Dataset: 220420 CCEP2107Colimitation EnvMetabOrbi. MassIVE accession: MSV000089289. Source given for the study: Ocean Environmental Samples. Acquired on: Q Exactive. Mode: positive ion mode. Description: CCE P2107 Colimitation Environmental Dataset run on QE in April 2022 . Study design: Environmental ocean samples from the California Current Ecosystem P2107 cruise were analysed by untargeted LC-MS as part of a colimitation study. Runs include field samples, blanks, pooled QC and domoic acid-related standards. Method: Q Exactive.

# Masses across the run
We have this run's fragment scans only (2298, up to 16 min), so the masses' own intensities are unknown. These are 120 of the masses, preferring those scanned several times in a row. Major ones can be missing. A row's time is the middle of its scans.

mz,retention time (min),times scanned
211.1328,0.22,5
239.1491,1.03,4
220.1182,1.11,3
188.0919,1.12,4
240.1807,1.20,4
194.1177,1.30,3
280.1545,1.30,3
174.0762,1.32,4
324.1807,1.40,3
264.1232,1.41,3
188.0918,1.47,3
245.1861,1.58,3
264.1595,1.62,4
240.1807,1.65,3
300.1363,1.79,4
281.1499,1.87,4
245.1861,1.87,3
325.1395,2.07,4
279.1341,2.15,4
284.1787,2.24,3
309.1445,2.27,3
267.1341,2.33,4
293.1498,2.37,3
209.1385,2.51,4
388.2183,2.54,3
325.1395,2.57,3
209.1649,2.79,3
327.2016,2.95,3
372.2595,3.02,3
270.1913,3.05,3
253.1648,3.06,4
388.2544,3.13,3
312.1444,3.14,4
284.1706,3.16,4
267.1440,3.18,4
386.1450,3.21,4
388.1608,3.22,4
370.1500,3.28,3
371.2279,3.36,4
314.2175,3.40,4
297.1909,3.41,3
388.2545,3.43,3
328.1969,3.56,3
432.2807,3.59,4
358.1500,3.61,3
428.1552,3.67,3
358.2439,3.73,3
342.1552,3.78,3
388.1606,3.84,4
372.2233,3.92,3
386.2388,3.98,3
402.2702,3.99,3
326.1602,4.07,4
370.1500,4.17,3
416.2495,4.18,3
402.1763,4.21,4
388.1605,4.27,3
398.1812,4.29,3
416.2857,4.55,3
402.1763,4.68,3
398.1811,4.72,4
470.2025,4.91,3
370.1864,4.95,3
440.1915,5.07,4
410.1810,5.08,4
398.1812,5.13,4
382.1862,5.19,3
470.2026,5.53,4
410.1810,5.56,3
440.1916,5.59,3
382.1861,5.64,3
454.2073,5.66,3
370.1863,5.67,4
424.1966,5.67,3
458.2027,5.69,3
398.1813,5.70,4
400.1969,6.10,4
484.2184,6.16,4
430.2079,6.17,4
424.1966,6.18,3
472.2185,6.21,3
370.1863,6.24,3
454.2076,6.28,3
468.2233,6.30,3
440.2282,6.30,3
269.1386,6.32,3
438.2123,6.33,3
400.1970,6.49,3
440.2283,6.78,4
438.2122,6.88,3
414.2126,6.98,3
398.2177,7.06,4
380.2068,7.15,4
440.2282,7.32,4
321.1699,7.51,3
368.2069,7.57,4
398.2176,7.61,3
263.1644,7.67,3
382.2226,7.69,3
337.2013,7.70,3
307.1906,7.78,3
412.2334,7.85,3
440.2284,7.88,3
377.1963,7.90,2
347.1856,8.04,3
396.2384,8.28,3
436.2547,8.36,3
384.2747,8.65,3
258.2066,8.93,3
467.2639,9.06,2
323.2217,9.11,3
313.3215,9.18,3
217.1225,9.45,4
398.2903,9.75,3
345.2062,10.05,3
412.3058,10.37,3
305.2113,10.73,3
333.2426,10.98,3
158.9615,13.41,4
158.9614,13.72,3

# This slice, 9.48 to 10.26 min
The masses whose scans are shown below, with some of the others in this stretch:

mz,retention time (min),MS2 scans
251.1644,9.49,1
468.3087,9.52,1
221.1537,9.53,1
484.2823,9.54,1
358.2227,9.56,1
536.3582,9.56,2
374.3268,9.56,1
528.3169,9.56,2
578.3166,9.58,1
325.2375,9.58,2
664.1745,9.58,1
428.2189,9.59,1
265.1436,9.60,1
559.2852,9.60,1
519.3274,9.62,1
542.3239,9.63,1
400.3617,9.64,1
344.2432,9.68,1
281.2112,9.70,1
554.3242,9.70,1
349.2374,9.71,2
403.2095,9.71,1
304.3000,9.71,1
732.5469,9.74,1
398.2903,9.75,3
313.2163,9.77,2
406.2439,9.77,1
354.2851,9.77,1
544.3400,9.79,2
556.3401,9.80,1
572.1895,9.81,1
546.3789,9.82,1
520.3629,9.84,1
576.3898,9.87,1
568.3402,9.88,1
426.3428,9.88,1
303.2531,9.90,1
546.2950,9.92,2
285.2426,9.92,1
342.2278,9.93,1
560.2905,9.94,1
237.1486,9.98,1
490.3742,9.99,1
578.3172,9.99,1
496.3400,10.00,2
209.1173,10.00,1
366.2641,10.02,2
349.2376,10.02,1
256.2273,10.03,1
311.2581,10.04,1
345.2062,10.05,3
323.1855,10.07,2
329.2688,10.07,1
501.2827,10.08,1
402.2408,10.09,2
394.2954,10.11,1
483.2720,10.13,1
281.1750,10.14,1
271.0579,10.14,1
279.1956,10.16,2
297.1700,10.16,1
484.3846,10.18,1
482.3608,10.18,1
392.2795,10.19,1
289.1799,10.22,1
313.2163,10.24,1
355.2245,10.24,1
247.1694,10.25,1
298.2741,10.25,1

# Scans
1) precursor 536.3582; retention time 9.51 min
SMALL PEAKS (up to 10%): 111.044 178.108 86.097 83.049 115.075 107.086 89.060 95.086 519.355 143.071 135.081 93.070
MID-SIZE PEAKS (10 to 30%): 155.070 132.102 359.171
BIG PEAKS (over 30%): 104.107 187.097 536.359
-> [M+H]+ of C30H49NO7; probably LDGCC 20:5, CCC=CCC=CCC=CCC=CCC=CCCCC(=O)OCC(O)COC(OCC[N+](C)(C)C)C(=O)[O-] or a near isomer.
Assigned peaks:
- 536.359 = precursor
- 187.097 = C9H15O4+
- 178.108 = C7H16NO4+
- 155.070 = C8H11O3+
- 132.102 = C6H14NO2+
- 111.044 = C6H7O2+
- 104.107 = C5H14NO+
- 86.097 = C5H12N+
Chance of each structure for C30H49NO7 [M+H]+:
- 0.28 LDGCC 20:5, CCC=CCC=CCC=CCC=CCC=CCCCC(=O)OCC(O)COC(OCC[N+](C)(C)C)C(=O)[O-]
- 0.72 none of these

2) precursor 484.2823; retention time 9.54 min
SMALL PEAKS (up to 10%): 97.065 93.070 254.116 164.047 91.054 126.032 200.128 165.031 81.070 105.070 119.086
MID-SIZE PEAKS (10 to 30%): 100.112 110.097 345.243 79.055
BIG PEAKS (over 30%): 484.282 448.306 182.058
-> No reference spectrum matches. No confident formula. Mass differences fit HCl to 448.306. Small ions: 119.086 C9H11+, 110.097 C7H12N+, 105.070 C8H9+, 100.112 C6H14N+, 97.065 C6H9O+, 93.070 C7H9+, 91.054 C7H7+, 81.070 C6H9+, 79.055 C6H7+.

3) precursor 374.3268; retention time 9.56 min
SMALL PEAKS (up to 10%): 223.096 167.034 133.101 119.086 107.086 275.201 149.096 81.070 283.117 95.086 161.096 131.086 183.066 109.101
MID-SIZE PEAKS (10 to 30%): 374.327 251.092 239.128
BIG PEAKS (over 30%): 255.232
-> Best ion formula, uncertain: C21H44NO4+.
Assigned peaks:
- 374.327 = precursor
- 255.232 = C16H31O2+
- 161.096 = C11H13O+
- 149.096 = C10H13O+
- 133.101 = C10H13+
- 131.086 = C10H11+
- 119.086 = C9H11+
- 107.086 = C8H11+
- 95.086 = C7H11+
- 81.070 = C6H9+
Chance of each structure for C21H44NO4 [M]+:
- 0.27 bis(2-hydroxyethyl)-methyl-(2-tetradecanoyloxyethyl)azanium, CCCCCCCCCCCCCC(=O)OCC[N+](C)(CCO)CCO
- 0.73 none of these

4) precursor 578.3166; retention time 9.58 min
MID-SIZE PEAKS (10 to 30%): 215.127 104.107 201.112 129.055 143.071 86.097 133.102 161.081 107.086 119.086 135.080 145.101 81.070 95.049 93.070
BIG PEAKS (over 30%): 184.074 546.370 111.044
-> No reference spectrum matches. No confident formula. Small ions: 161.081 C7H13O4+, 145.101 C11H13+, 143.071 C7H11O3+, 135.080 C9H11O+, 133.102 C10H13+, 129.055 C6H9O3+, 119.086 C9H11+, 111.044 C6H7O2+, 107.086 C8H11+, 104.107 C5H14NO+, 95.049 C6H7O+, 93.070 C7H9+, 86.097 C5H12N+, 81.070 C6H9+. Often a marker: 104.107 (choline); isomers are possible.

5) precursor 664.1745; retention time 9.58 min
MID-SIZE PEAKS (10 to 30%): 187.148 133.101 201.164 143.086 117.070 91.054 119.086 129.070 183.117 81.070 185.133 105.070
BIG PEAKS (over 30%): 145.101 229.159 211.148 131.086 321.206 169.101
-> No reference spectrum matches. No confident formula. Small ions: 169.101 C13H13+, 145.101 C11H13+, 143.086 C11H11+, 133.101 C10H13+, 131.086 C10H11+, 129.070 C10H9+, 119.086 C9H11+, 117.070 C9H9+, 105.070 C8H9+, 91.054 C7H7+, 81.070 C6H9+. Often a marker: 91.054 (benzyl or tropylium); isomers are possible.

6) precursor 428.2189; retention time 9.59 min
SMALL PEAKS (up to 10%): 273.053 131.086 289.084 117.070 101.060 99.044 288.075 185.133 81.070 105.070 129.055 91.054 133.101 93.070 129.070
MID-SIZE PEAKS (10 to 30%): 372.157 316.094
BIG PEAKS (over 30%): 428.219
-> Reads as metal adduct ion.

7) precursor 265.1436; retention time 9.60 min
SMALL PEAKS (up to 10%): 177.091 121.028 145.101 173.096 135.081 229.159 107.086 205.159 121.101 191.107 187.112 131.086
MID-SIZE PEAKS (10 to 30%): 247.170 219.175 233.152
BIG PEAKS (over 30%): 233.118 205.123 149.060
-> Tentatively methyl 6-(4-ethoxyphenyl)-6-oxohexanoate, CCOc1ccc(C(=O)CCCCC(=O)OC)cc1 or a related isomer (C15H20O4, [M+H]+). Class: Organooxygen compounds.
Assigned peaks:
- 233.118 = C14H17O3+
- 205.123 = C13H17O2+
- 191.107 = C12H15O2+
- 187.112 = C13H15O+
- 177.091 = C11H13O2+
- 173.096 = C12H13O+
- 149.060 = C9H9O2+
- 145.101 = C11H13+
- 135.081 = C9H11O+
- 131.086 = C10H11+
- 121.101 = C9H13+
- 121.028 = C7H5O2+
- 107.086 = C8H11+
Chance of each structure for C15H20O4 [M+H]+:
- 0.44 methyl 6-(4-ethoxyphenyl)-6-oxohexanoate, CCOc1ccc(C(=O)CCCCC(=O)OC)cc1
- 0.56 none of these

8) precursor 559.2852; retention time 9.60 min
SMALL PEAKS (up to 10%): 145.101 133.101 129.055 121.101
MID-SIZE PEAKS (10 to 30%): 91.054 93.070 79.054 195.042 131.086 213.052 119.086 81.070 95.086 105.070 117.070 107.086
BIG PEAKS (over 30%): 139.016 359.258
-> Best ion formula, uncertain: C28H48O7PS+.
Assigned peaks:
- 359.258 = C23H35O3+
- 213.052 = C6H14O6P+
- 195.042 = C6H12O5P+
- 145.101 = C11H13+
- 139.016 = C3H8O4P+
- 133.101 = C10H13+
- 131.086 = C10H11+
- 129.055 = C6H9O3+
- 121.101 = C9H13+
- 119.086 = C9H11+
- 117.070 = C9H9+
- 107.086 = C8H11+
- 105.070 = C8H9+
- 95.086 = C7H11+
- 93.070 = C7H9+
- 91.054 = C7H7+
- 81.070 = C6H9+
- 79.054 = C6H7+

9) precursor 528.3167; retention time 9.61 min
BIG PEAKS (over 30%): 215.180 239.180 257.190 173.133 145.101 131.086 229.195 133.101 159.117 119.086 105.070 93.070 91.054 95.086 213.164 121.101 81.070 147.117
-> Best ion formula, uncertain: C27H46NO9+.
Assigned peaks:
- 257.190 = C18H25O+
- 239.180 = C18H23+
- 229.195 = C17H25+
- 215.180 = C16H23+
- 213.164 = C16H21+
- 173.133 = C13H17+
- 159.117 = C12H15+
- 147.117 = C11H15+
- 145.101 = C11H13+
- 133.101 = C10H13+
- 131.086 = C10H11+
- 121.101 = C9H13+
- 119.086 = C9H11+
- 105.070 = C8H9+
- 95.086 = C7H11+
- 93.070 = C7H9+
- 91.054 = C7H7+
- 81.070 = C6H9+

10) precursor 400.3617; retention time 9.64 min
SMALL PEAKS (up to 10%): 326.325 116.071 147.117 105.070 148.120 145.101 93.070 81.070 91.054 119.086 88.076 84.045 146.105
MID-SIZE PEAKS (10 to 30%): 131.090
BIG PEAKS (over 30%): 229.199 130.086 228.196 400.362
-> Best ion formula, uncertain: C23H47N2O3+. The selected precursor is its M+1 isotope peak.

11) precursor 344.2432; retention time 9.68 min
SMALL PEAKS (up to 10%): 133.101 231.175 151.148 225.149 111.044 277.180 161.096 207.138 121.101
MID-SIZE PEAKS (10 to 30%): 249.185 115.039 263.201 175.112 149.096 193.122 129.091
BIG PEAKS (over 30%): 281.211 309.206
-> Ion formula C18H34NO5+; adduct and structure open.
Assigned peaks:
- 309.206 = C18H29O4+
- 281.211 = C17H29O3+
- 277.180 = C17H25O3+
- 263.201 = C17H27O2+
- 249.185 = C16H25O2+
- 231.175 = C16H23O+
- 225.149 = C13H21O3+
- 175.112 = C12H15O+
- 161.096 = C11H13O+
- 151.148 = C11H19+
- 149.096 = C10H13O+
- 133.101 = C10H13+
- 129.091 = C7H13O2+
- 121.101 = C9H13+
- 115.039 = C5H7O3+
- 111.044 = C6H7O2+

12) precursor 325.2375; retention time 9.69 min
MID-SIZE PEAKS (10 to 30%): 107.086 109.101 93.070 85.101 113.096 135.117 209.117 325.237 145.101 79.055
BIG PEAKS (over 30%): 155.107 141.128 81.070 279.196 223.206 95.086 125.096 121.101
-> Best ion formula, uncertain: C19H33O4+.
Assigned peaks:
- 325.237 = precursor
- 279.196 = C17H27O3+
- 223.206 = C15H27O+
- 209.117 = C12H17O3+
- 155.107 = C9H15O2+
- 145.101 = C11H13+
- 141.128 = C9H17O+
- 135.117 = C10H15+
- 125.096 = C8H13O+
- 121.101 = C9H13+
- 113.096 = C7H13O+
- 109.101 = C8H13+
- 107.086 = C8H11+
- 95.086 = C7H11+
- 93.070 = C7H9+
- 85.101 = C6H13+
- 81.070 = C6H9+
- 79.055 = C6H7+

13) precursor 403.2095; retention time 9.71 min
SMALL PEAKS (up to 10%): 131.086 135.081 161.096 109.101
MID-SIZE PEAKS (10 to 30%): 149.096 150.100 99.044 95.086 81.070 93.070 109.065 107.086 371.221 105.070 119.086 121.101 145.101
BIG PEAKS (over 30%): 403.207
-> Likely formula C21H32O6 ([M+Na]+, ion C21H32NaO6+). Class: Prenol lipids.
Assigned peaks:
- 403.207 = precursor
- 161.096 = C11H13O+
- 149.096 = C10H13O+
- 145.101 = C11H13+
- 135.081 = C9H11O+
- 131.086 = C10H11+
- 121.101 = C9H13+
- 119.086 = C9H11+
- 109.101 = C8H13+
- 109.065 = C7H9O+
- 107.086 = C8H11+
- 105.070 = C8H9+
- 99.044 = C5H7O2+
- 95.086 = C7H11+
- 93.070 = C7H9+
- 81.070 = C6H9+

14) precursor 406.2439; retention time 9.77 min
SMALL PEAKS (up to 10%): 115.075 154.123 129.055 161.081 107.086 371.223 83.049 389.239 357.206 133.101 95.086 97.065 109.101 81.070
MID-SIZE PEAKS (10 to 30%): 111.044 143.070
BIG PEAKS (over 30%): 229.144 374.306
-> Likely formula C19H32O8 ([M+NH4]+, ion C19H36NO8+).
Assigned peaks:
- 229.144 = C12H21O4+
- 161.081 = C7H13O4+
- 154.123 = C9H16NO+
- 143.070 = C7H11O3+
- 133.101 = C10H13+
- 129.055 = C6H9O3+
- 115.075 = C6H11O2+
- 111.044 = C6H7O2+
- 109.101 = C8H13+
- 107.086 = C8H11+
- 97.065 = C6H9O+
- 95.086 = C7H11+
- 83.049 = C5H7O+
- 81.070 = C6H9+

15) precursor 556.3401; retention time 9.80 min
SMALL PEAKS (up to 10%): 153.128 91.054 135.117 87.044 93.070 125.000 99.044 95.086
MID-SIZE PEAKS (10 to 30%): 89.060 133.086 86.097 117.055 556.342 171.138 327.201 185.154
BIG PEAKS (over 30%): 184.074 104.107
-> Level 3: LPC 21:5 | C29H50NO7P | [M+H]+.
Assigned peaks:
- 556.342 = precursor
- 185.154 = C11H21O2+
- 184.074 = C5H15NO4P+
- 171.138 = C10H19O2+
- 153.128 = C10H17O+
- 135.117 = C10H15+
- 125.000 = C2H6O4P+
- 117.055 = C5H9O3+
- 104.107 = C5H14NO+
- 99.044 = C5H7O2+
- 95.086 = C7H11+
- 93.070 = C7H9+
- 91.054 = C7H7+
- 87.044 = C4H7O2+
- 86.097 = C5H12N+

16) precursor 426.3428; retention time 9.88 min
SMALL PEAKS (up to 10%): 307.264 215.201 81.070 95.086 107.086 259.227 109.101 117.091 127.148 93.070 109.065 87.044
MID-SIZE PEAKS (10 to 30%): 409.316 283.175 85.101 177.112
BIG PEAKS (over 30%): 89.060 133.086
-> Likely formula C21H44O7 ([M+NH4]+, ion C21H48NO7+). Class: Organooxygen compounds.
Assigned peaks:
- 409.316 = C21H45O7+
- 307.264 = C20H35O2+
- 283.175 = C12H27O7+
- 215.201 = C13H27O2+
- 177.112 = C8H17O4+
- 133.086 = C6H13O3+
- 95.086 = C7H11+
- 89.060 = C4H9O2+
- 85.101 = C6H13+
- 81.070 = C6H9+
Chance of each structure for C21H44O7 [M+NH4]+:
- 0.49 CCCCCCCCCOCCOCCOCCOCCOCCOCCO
- 0.51 none of these

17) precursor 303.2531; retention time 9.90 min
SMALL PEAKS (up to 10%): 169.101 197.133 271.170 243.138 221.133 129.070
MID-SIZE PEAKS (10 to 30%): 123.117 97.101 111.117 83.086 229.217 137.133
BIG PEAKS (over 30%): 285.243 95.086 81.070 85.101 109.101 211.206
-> A weak lead: MG 14:0, C17H34O4, [M+H]+.
Assigned peaks:
- 285.243 = C17H33O3+
- 229.217 = C14H29O2+
- 211.206 = C14H27O+
- 137.133 = C10H17+
- 123.117 = C9H15+
- 111.117 = C8H15+
- 109.101 = C8H13+
- 97.101 = C7H13+
- 95.086 = C7H11+
- 85.101 = C6H13+
- 83.086 = C6H11+
- 81.070 = C6H9+

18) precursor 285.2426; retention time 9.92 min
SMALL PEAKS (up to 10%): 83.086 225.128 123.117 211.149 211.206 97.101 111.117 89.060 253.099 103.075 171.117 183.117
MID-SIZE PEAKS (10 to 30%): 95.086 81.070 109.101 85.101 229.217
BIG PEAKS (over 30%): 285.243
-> Comes out with scan 17, and together they fit one molecule, C17H34O4, as [M+H]+ there and [M+H-H2O]+ here. That would make the ion C17H33O3+.
Assigned peaks:
- 285.243 = precursor
- 229.217 = C14H29O2+
- 211.206 = C14H27O+
- 123.117 = C9H15+
- 111.117 = C8H15+
- 109.101 = C8H13+
- 103.075 = C5H11O2+
- 97.101 = C7H13+
- 95.086 = C7H11+
- 85.101 = C6H13+
- 83.086 = C6H11+
- 81.070 = C6H9+

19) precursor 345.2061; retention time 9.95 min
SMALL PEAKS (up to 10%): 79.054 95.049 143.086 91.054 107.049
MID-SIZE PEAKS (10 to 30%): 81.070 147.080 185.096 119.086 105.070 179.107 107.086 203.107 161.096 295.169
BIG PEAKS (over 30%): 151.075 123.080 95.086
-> Ion formula C21H29O4+; adduct and structure open.
Assigned peaks:
- 295.169 = C20H23O2+
- 203.107 = C13H15O2+
- 185.096 = C13H13O+
- 179.107 = C11H15O2+
- 161.096 = C11H13O+
- 151.075 = C9H11O2+
- 147.080 = C10H11O+
- 143.086 = C11H11+
- 123.080 = C8H11O+
- 119.086 = C9H11+
- 107.086 = C8H11+
- 107.049 = C7H7O+
- 105.070 = C8H9+
- 95.086 = C7H11+
- 95.049 = C6H7O+
- 91.054 = C7H7+
- 81.070 = C6H9+
- 79.054 = C6H7+

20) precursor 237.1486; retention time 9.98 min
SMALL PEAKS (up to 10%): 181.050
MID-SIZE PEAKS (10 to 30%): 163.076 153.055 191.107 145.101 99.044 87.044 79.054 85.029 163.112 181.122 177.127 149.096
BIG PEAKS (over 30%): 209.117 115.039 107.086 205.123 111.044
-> Ion formula C14H21O3+; adduct and structure open.
Assigned peaks:
- 209.117 = C12H17O3+
- 205.123 = C13H17O2+
- 191.107 = C12H15O2+
- 181.122 = C11H17O2+
- 177.127 = C12H17O+
- 163.112 = C11H15O+
- 163.076 = C10H11O2+
- 153.055 = C8H9O3+
- 149.096 = C10H13O+
- 145.101 = C11H13+
- 115.039 = C5H7O3+
- 111.044 = C6H7O2+
- 107.086 = C8H11+
- 99.044 = C5H7O2+
- 87.044 = C4H7O2+
- 85.029 = C4H5O2+
- 79.054 = C6H7+

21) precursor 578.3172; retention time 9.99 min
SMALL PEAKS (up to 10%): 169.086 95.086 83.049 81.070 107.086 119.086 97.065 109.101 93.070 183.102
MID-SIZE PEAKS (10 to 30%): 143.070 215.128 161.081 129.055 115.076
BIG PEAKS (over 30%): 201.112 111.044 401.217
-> Likely formula C27H44O12 ([M+NH4]+, ion C27H48NO12+).
Assigned peaks:
- 401.217 = C20H33O8+
- 215.128 = C11H19O4+
- 201.112 = C10H17O4+
- 183.102 = C10H15O3+
- 169.086 = C9H13O3+
- 161.081 = C7H13O4+
- 143.070 = C7H11O3+
- 129.055 = C6H9O3+
- 119.086 = C9H11+
- 115.076 = C6H11O2+
- 111.044 = C6H7O2+
- 109.101 = C8H13+
- 107.086 = C8H11+
- 97.065 = C6H9O+
- 95.086 = C7H11+
- 93.070 = C7H9+
- 83.049 = C5H7O+
- 81.070 = C6H9+

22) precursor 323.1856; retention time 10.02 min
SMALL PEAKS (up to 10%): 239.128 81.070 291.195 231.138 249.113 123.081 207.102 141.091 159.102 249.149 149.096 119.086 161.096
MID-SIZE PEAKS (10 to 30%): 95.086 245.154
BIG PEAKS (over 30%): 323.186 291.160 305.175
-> Likely formula C18H26O5 ([M+H]+, ion C18H27O5+).
Assigned peaks:
- 323.186 = precursor
- 305.175 = C18H25O4+
- 291.160 = C17H23O4+
- 249.149 = C15H21O3+
- 249.113 = C14H17O4+
- 245.154 = C16H21O2+
- 239.128 = C13H19O4+
- 231.138 = C15H19O2+
- 207.102 = C12H15O3+
- 161.096 = C11H13O+
- 159.102 = C8H15O3+
- 149.096 = C10H13O+
- 141.091 = C8H13O2+
- 123.081 = C8H11O+
- 119.086 = C9H11+
- 95.086 = C7H11+
- 81.070 = C6H9+

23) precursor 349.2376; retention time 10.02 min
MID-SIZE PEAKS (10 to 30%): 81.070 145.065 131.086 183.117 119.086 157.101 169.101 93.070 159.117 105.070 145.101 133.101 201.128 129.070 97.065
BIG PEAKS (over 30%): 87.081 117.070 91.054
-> Likely formula C21H32O4 ([M+H]+, ion C21H33O4+).
Assigned peaks:
- 201.128 = C14H17O+
- 183.117 = C14H15+
- 169.101 = C13H13+
- 159.117 = C12H15+
- 157.101 = C12H13+
- 145.101 = C11H13+
- 145.065 = C10H9O+
- 133.101 = C10H13+
- 131.086 = C10H11+
- 129.070 = C10H9+
- 119.086 = C9H11+
- 117.070 = C9H9+
- 105.070 = C8H9+
- 97.065 = C6H9O+
- 93.070 = C7H9+
- 91.054 = C7H7+
- 87.081 = C5H11O+
- 81.070 = C6H9+

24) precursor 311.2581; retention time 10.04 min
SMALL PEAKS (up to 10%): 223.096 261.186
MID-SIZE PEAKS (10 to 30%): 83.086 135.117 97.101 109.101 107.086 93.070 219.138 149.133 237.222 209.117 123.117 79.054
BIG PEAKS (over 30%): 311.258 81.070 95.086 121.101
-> Ion formula C19H35O3+; adduct and structure open.
Assigned peaks:
- 311.258 = precursor
- 237.222 = C16H29O+
- 149.133 = C11H17+
- 135.117 = C10H15+
- 123.117 = C9H15+
- 121.101 = C9H13+
- 109.101 = C8H13+
- 107.086 = C8H11+
- 97.101 = C7H13+
- 95.086 = C7H11+
- 93.070 = C7H9+
- 83.086 = C6H11+
- 81.070 = C6H9+
- 79.054 = C6H7+

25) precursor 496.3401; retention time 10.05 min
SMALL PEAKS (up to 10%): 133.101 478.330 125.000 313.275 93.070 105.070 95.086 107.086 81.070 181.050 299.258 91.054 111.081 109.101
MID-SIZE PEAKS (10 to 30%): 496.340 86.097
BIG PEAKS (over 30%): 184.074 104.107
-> Fragments are those of a lysophosphatidylcholine. Mass fits LPC 16:0, C24H50NO7P, as [M+H]+.
Assigned peaks:
- 496.340 = precursor
- 478.330 = C24H49NO6P+
- 184.074 = C5H15NO4P+
- 133.101 = C10H13+
- 125.000 = C2H6O4P+
- 104.107 = C5H14NO+
- 86.097 = C5H12N+

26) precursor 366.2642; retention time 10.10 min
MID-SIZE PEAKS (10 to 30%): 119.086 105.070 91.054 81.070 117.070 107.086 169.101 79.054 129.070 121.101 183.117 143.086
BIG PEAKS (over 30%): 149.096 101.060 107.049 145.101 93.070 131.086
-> Elutes with scan 23, and the two masses fit one molecule, C21H32O4, as [M+H]+ there and [M+NH4]+ here. So this ion is probably C21H36NO4+.
Assigned peaks:
- 183.117 = C14H15+
- 169.101 = C13H13+
- 149.096 = C10H13O+
- 145.101 = C11H13+
- 143.086 = C11H11+
- 131.086 = C10H11+
- 129.070 = C10H9+
- 121.101 = C9H13+
- 119.086 = C9H11+
- 117.070 = C9H9+
- 107.086 = C8H11+
- 107.049 = C7H7O+
- 105.070 = C8H9+
- 93.070 = C7H9+
- 91.054 = C7H7+
- 79.054 = C6H7+

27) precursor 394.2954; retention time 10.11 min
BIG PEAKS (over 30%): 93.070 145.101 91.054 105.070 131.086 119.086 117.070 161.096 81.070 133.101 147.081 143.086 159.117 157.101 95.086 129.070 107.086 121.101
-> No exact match. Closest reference: 7-hydroxy-1,4a-dimethyl-9-oxo-7-propan-2-yl-2,3,4,4b,5,6,10,10a-octahydrophenanthrene-1-carboxylic acid, CC(C)C1(O)C=C2C(=O)CC3C(C)(C(=O)O)CCCC3(C)C2CC1 ([M+NH4]+ 352.2482), shifted by +42.0470 (+C3H6). Ion C23H40NO4+, neutral C23H36O4. The scaffold is a hypothesis.
Assigned peaks:
- 159.117 = C12H15+
- 157.101 = C12H13+
- 147.081 = C10H11O+
- 145.101 = C11H13+
- 143.086 = C11H11+
- 133.101 = C10H13+
- 131.086 = C10H11+
- 129.070 = C10H9+
- 121.101 = C9H13+
- 119.086 = C9H11+
- 117.070 = C9H9+
- 107.086 = C8H11+
- 105.070 = C8H9+
- 95.086 = C7H11+
- 93.070 = C7H9+
- 91.054 = C7H7+
- 81.070 = C6H9+

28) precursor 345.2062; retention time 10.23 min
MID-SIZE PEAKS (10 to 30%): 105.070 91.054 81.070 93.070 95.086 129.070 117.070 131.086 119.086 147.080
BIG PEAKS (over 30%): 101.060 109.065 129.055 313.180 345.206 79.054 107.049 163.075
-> Ion formula C21H29O4+; adduct and structure open.
Assigned peaks:
- 345.206 = precursor
- 313.180 = C20H25O3+
- 163.075 = C10H11O2+
- 147.080 = C10H11O+
- 131.086 = C10H11+
- 129.070 = C10H9+
- 129.055 = C6H9O3+
- 119.086 = C9H11+
- 117.070 = C9H9+
- 109.065 = C7H9O+
- 107.049 = C7H7O+
- 105.070 = C8H9+
- 101.060 = C5H9O2+
- 95.086 = C7H11+
- 93.070 = C7H9+
- 91.054 = C7H7+
- 81.070 = C6H9+
- 79.054 = C6H7+

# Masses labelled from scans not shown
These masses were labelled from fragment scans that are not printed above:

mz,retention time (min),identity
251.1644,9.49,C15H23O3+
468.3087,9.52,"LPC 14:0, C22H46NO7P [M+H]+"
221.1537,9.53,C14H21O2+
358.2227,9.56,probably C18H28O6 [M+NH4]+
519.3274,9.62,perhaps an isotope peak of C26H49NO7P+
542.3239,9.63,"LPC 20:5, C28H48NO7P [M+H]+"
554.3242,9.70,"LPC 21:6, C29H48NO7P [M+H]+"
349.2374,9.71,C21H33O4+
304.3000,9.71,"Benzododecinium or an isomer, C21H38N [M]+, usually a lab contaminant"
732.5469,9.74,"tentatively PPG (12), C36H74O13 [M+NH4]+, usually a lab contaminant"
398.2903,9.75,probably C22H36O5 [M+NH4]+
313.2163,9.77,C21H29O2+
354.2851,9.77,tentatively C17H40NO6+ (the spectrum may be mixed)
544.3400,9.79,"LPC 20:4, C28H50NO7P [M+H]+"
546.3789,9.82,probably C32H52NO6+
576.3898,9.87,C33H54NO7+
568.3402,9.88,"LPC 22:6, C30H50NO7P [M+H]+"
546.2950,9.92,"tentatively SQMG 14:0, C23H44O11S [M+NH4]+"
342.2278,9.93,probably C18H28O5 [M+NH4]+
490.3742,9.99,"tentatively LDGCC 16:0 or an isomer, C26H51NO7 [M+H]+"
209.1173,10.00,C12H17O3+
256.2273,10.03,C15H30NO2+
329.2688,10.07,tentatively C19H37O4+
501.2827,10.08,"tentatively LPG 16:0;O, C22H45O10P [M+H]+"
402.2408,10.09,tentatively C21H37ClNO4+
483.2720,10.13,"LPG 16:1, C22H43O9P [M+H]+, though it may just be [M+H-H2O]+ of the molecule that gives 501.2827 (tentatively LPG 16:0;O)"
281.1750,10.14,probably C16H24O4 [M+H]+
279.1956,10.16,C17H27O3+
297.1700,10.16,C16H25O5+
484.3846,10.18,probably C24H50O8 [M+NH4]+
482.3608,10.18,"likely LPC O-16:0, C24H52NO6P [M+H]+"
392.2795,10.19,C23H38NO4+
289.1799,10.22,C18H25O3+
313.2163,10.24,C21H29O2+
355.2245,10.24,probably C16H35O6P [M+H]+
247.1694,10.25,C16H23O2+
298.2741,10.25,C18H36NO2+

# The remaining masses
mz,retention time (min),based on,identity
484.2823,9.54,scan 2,unknown
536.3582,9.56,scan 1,"likely LDGCC 20:5 or an isomer, C30H49NO7 [M+H]+"
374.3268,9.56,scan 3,tentatively C21H44NO4+
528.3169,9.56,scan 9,tentatively C27H46NO9+
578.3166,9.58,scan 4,unknown
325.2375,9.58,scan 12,tentatively C19H33O4+
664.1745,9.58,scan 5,unknown
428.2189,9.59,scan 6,probably a metal adduct ion
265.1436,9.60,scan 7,"tentatively methyl 6-(4-ethoxyphenyl)-6-oxohexanoate or an isomer, C15H20O4 [M+H]+"
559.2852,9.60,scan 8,tentatively C28H48O7PS+
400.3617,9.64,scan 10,perhaps an isotope peak of C23H47N2O3+
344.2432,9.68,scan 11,C18H34NO5+
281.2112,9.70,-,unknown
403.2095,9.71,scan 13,probably C21H32O6 [M+Na]+
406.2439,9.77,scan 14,probably C19H32O8 [M+NH4]+
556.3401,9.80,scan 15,"LPC 21:5, C29H50NO7P [M+H]+"
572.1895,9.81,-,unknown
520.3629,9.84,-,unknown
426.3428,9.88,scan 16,probably C21H44O7 [M+NH4]+
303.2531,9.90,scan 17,"tentatively MG 14:0, C17H34O4 [M+H]+"
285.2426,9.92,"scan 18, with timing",probably [M+H-H2O]+ of the molecule that gives 303.2531 (tentatively MG 14:0)
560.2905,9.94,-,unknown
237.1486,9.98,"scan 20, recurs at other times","C14H21O3+ (perhaps background, or a peak's tail)"
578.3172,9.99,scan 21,probably C27H44O12 [M+NH4]+
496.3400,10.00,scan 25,"LPC 16:0, C24H50NO7P [M+H]+"
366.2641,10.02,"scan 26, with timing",probably [M+NH4]+ of the molecule that gives 349.2376 (C21H32O4)
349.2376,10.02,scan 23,probably C21H32O4 [M+H]+
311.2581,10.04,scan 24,C19H35O3+
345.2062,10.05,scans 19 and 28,C21H29O4+
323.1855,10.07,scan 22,probably C18H26O5 [M+H]+
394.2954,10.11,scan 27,probably C23H36O4 [M+NH4]+
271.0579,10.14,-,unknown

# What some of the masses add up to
- At 9.90 min, 2 masses probably come from one molecule, tentatively MG 14:0 (C17H34O4): 303.2531 [M+H]+ and 285.2426 [M+H-H2O]+.
- At 10.02 min, 2 masses probably come from one molecule, C21H32O4: 349.2376 [M+H]+ and 366.2641 [M+NH4]+.